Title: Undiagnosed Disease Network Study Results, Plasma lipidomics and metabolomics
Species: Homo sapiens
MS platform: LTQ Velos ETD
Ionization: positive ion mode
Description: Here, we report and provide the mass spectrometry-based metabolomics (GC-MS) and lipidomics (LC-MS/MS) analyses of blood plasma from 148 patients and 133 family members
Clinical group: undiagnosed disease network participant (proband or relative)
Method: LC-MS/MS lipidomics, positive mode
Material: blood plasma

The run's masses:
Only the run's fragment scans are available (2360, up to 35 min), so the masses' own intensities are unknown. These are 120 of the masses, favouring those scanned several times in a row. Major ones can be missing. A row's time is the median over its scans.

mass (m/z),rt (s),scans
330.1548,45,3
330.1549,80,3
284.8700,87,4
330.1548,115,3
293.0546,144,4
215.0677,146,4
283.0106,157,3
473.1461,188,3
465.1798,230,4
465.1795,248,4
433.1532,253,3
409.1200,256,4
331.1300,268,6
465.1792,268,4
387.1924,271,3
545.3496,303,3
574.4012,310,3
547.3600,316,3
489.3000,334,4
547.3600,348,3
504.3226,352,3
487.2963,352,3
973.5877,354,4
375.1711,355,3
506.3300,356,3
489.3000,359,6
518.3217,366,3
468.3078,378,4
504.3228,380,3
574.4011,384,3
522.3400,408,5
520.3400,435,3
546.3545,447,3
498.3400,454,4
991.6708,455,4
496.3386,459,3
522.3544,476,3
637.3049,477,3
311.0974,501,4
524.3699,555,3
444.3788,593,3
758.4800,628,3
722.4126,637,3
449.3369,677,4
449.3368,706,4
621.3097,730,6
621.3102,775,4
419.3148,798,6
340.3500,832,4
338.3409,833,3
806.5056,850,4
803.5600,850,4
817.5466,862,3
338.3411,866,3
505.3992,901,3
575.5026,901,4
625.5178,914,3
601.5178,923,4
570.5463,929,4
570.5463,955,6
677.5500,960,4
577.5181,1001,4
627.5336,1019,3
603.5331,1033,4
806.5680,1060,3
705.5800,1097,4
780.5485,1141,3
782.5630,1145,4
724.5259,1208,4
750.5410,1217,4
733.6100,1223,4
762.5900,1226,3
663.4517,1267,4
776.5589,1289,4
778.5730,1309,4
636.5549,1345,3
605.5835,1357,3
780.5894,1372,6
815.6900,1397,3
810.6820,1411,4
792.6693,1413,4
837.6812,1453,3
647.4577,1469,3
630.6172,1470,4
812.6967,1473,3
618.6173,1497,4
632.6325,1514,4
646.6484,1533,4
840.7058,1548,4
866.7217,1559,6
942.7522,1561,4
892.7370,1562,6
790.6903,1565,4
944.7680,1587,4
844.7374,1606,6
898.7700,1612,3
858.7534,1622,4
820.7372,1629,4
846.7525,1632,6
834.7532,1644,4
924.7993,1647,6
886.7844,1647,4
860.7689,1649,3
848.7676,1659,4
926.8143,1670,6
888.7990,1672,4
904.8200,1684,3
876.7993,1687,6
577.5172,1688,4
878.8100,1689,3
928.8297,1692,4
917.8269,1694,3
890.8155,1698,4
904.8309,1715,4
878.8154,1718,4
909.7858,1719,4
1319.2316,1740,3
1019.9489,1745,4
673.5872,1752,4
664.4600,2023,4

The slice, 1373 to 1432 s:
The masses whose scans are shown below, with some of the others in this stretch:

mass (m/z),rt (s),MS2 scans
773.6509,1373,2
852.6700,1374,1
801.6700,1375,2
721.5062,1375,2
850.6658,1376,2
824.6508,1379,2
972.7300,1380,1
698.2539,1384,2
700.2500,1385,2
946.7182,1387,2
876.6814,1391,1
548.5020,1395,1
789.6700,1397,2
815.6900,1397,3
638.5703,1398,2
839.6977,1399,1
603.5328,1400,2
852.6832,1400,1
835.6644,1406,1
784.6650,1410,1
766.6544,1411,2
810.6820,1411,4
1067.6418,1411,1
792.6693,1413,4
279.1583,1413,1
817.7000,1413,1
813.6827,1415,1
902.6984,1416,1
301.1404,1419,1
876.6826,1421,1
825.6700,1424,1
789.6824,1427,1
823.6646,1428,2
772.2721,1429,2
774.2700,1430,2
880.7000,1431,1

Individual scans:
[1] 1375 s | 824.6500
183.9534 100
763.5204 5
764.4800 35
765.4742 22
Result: Tentative composition C48H91NO7P+. A better scan would help confirm this. Some main peaks are unassigned, so the spectrum may be mixed.

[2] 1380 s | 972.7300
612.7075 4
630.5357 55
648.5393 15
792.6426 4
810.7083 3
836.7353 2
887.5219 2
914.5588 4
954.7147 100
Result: Tentative composition C54H102NO13+. A better scan would help confirm this.

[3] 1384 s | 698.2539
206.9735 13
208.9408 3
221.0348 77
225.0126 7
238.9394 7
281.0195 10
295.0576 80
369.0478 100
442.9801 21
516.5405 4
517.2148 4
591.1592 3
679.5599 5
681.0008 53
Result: Likely siloxane background ion. A better scan would help confirm this.

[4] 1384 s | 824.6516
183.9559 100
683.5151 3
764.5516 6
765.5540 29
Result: Tentative composition C48H91NO7P+. A better scan would help confirm this.

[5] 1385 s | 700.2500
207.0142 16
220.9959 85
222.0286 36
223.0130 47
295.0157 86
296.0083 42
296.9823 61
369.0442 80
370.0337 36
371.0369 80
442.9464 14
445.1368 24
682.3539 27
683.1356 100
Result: Likely siloxane background ion. A better scan would help confirm this.

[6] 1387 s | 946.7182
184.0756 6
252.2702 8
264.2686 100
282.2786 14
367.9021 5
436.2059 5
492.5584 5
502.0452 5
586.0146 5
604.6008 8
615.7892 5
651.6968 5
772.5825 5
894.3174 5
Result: Likely the lipid Hex2Cer 40:1;O2 (C52H99NO13, [M+H]+).
Peak assignments: 184.0756 C12H10NO+; 264.2686 C18H34N+; 282.2786 C18H36NO+; 604.6008 C40H78NO2+

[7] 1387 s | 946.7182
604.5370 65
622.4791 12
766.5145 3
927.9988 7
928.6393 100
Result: Tentative composition C52H100NO13+. A better scan would help confirm this. Some main peaks are unassigned, so the spectrum may be mixed.

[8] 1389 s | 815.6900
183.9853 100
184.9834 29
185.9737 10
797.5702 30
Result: Tentative composition C47H94N2O6P+. What was isolated is the M+2 isotope of that ion.

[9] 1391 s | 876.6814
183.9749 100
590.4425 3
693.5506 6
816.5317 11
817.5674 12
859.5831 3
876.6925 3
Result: Tentative composition C52H95NO7P+. A better scan would help confirm this. Some main peaks are unassigned, so the spectrum may be mixed.

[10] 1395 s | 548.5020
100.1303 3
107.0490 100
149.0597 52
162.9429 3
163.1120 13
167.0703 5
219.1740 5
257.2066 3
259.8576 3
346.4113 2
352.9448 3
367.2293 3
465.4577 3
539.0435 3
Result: Likely Irganox 1076, CCCCCCCCCCCCCCCCCCOC(=O)CCc1cc(C(C)(C)C)c(O)c(C(C)(C)C)c1 or a close isomer (C35H62O3, [M+NH4]+). Class: Fatty Acyls.
Peak assignments: 107.0490 C7H7O+; 149.0597 C9H9O2+; 163.1120 C11H15O+; 167.0703 C9H11O3+; 219.1740 C15H23O+

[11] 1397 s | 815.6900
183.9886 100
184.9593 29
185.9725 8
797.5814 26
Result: Tentative composition C47H94N2O6P+. What was isolated is the M+2 isotope of that ion.

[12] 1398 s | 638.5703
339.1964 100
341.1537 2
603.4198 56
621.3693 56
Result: Tentative composition C39H76NO5+. Some main peaks are unassigned, so the spectrum may be mixed.

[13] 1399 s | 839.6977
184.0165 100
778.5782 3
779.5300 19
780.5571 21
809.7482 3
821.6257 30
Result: Likely the lipid SM 44:3;O2 (C49H95N2O6P, [M+H]+). A better scan would help confirm this.
Peak assignments: 184.0165 C7H7NO3P+

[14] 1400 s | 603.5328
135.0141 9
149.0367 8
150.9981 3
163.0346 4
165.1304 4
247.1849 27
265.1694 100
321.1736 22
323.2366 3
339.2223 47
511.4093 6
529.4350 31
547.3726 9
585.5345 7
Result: The ion is C39H71O4+. A better scan would help confirm this. Some main peaks are unassigned, so the spectrum may be mixed.

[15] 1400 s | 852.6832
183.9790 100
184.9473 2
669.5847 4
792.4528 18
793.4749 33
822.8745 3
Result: Tentatively the lipid PC O-42:4 (C50H94NO7P, [M+H]+). A better scan would help confirm this.

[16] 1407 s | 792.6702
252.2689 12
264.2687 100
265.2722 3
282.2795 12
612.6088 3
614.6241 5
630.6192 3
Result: Likely the lipid HexCer 42:2;O2 (C48H91NO8, [M+H-H2O]+).
Peak assignments: 252.2689 C17H34N+; 264.2687 C18H34N+; 282.2795 C18H36NO+; 614.6241 C42H80NO+ loss of C6H10O6

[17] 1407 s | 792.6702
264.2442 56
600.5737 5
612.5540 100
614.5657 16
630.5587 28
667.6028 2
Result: Likely the lipid HexCer 42:2;O2 (C48H91NO8, [M+H-H2O]+). A better scan would help confirm this.
Peak assignments: 612.5540 C37H74NO5+ loss of C11H16O2; 630.5587 C41H74O4+•

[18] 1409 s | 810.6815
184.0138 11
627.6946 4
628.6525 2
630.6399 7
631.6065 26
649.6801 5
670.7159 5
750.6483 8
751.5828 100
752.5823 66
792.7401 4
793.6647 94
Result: Tentative composition C48H92NO8+. A better scan would help confirm this. Some main peaks are unassigned, so the spectrum may be mixed.

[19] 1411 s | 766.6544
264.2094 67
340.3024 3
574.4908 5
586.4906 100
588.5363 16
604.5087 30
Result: The ion is C46H88NO7+. A better scan would help confirm this.

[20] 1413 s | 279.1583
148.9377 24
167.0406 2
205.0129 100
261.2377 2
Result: Tentative composition C16H23O4+. Some main peaks are unassigned, so the spectrum may be mixed.

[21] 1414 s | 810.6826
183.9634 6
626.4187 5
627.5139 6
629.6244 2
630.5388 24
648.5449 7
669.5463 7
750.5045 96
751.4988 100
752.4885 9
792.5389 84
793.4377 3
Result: Tentative composition C48H92NO8+. A better scan would help confirm this. Some main peaks are unassigned, so the spectrum may be mixed.

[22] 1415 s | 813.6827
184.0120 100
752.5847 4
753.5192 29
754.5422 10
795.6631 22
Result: Tentative composition C47H94N2O6P+. A better scan would help confirm this.

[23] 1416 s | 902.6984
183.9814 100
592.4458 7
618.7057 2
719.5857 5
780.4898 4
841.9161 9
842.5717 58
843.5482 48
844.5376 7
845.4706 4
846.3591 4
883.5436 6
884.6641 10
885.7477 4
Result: Tentative composition C54H97NO7P+. A better scan would help confirm this. Some main peaks are unassigned, so the spectrum may be mixed.

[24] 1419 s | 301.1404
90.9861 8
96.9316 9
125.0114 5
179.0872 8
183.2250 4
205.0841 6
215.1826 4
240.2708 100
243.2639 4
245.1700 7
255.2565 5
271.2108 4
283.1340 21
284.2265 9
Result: The ion is C16H22NaO4+. This ion alone may not settle the call.

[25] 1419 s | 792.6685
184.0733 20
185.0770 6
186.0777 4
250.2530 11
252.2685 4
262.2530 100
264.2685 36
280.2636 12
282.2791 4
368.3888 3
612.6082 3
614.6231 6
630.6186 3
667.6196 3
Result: Tentatively the lipid HexCer 42:2;O2 (C48H91NO8, [M+H-H2O]+).
Peak assignments: 250.2530 C17H32N+; 262.2530 C18H32N+; 264.2685 C18H34N+; 280.2636 C18H34NO+; 282.2791 C18H36NO+; 614.6231 C42H80NO+ loss of C6H10O6

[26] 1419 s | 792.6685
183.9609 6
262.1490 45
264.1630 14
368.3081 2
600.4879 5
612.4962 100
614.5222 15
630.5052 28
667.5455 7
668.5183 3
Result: The ion is C48H90NO7+. A better scan would help confirm this.

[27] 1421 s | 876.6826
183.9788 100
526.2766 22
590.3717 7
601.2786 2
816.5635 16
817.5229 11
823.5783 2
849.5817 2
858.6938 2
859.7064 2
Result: Likely the lipid PC O-44:6 (C52H94NO7P, [M+H]+). A better scan would help confirm this.

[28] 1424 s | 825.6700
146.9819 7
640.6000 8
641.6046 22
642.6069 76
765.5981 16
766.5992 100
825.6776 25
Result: Tentative composition C46H93N2NaO6P+. What was isolated is the M+2 isotope of that ion.

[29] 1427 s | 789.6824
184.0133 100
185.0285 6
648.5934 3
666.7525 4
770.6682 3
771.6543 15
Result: Ion C45H94N2O6P+, likely [M+H]+ of C45H93N2O6P; structure open. A better scan would help confirm this.

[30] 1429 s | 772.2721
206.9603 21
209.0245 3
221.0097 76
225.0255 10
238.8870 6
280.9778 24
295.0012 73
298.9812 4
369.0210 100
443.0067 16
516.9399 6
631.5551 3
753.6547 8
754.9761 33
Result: Likely siloxane background ion. A better scan would help confirm this.

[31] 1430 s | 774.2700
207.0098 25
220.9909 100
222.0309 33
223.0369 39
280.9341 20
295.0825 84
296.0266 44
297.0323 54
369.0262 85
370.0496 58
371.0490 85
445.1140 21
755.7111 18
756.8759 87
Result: Likely siloxane background ion. A better scan would help confirm this.

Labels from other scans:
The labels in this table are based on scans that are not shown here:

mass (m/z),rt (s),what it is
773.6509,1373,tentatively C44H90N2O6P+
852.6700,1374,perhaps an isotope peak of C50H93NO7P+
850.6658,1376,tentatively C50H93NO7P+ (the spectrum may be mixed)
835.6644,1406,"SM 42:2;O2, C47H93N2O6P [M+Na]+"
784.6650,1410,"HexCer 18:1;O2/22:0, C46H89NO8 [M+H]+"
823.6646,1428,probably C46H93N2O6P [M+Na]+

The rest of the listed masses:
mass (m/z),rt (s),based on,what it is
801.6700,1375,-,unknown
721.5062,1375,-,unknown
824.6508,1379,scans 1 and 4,tentatively C48H91NO7P+ (the spectrum may be mixed)
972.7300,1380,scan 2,tentatively C54H102NO13+
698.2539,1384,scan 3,probably a siloxane background ion
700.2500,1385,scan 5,probably a siloxane background ion
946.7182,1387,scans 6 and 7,"likely Hex2Cer 40:1;O2, C52H99NO13 [M+H]+"
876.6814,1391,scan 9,tentatively C52H95NO7P+ (the spectrum may be mixed)
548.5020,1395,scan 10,"likely Irganox 1076 or an isomer, C35H62O3 [M+NH4]+, usually a lab contaminant"
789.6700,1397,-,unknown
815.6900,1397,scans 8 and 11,perhaps an isotope peak of C47H94N2O6P+
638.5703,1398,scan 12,tentatively C39H76NO5+ (the spectrum may be mixed)
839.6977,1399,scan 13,"likely SM 44:3;O2, C49H95N2O6P [M+H]+"
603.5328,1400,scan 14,probably C39H71O4+ (the spectrum may be mixed)
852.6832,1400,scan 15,"tentatively PC O-42:4, C50H94NO7P [M+H]+"
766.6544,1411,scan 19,probably C46H88NO7+
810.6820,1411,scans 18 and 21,tentatively C48H92NO8+ (the spectrum may be mixed)
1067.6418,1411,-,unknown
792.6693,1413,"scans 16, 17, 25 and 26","likely HexCer 42:2;O2, C48H91NO8 [M+H-H2O]+"
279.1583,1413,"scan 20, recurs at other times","tentatively C16H23O4+ (the spectrum may be mixed) (perhaps background, or a peak's tail)"
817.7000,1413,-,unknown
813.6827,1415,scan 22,tentatively C47H94N2O6P+
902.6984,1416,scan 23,tentatively C54H97NO7P+ (the spectrum may be mixed)
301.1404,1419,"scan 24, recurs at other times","probably C16H22NaO4+ (perhaps background, or a peak's tail)"
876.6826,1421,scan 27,"likely PC O-44:6, C52H94NO7P [M+H]+"
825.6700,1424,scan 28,perhaps an isotope peak of C46H93N2NaO6P+
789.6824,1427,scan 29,probably C45H93N2O6P [M+H]+
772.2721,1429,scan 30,probably a siloxane background ion
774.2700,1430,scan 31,probably a siloxane background ion
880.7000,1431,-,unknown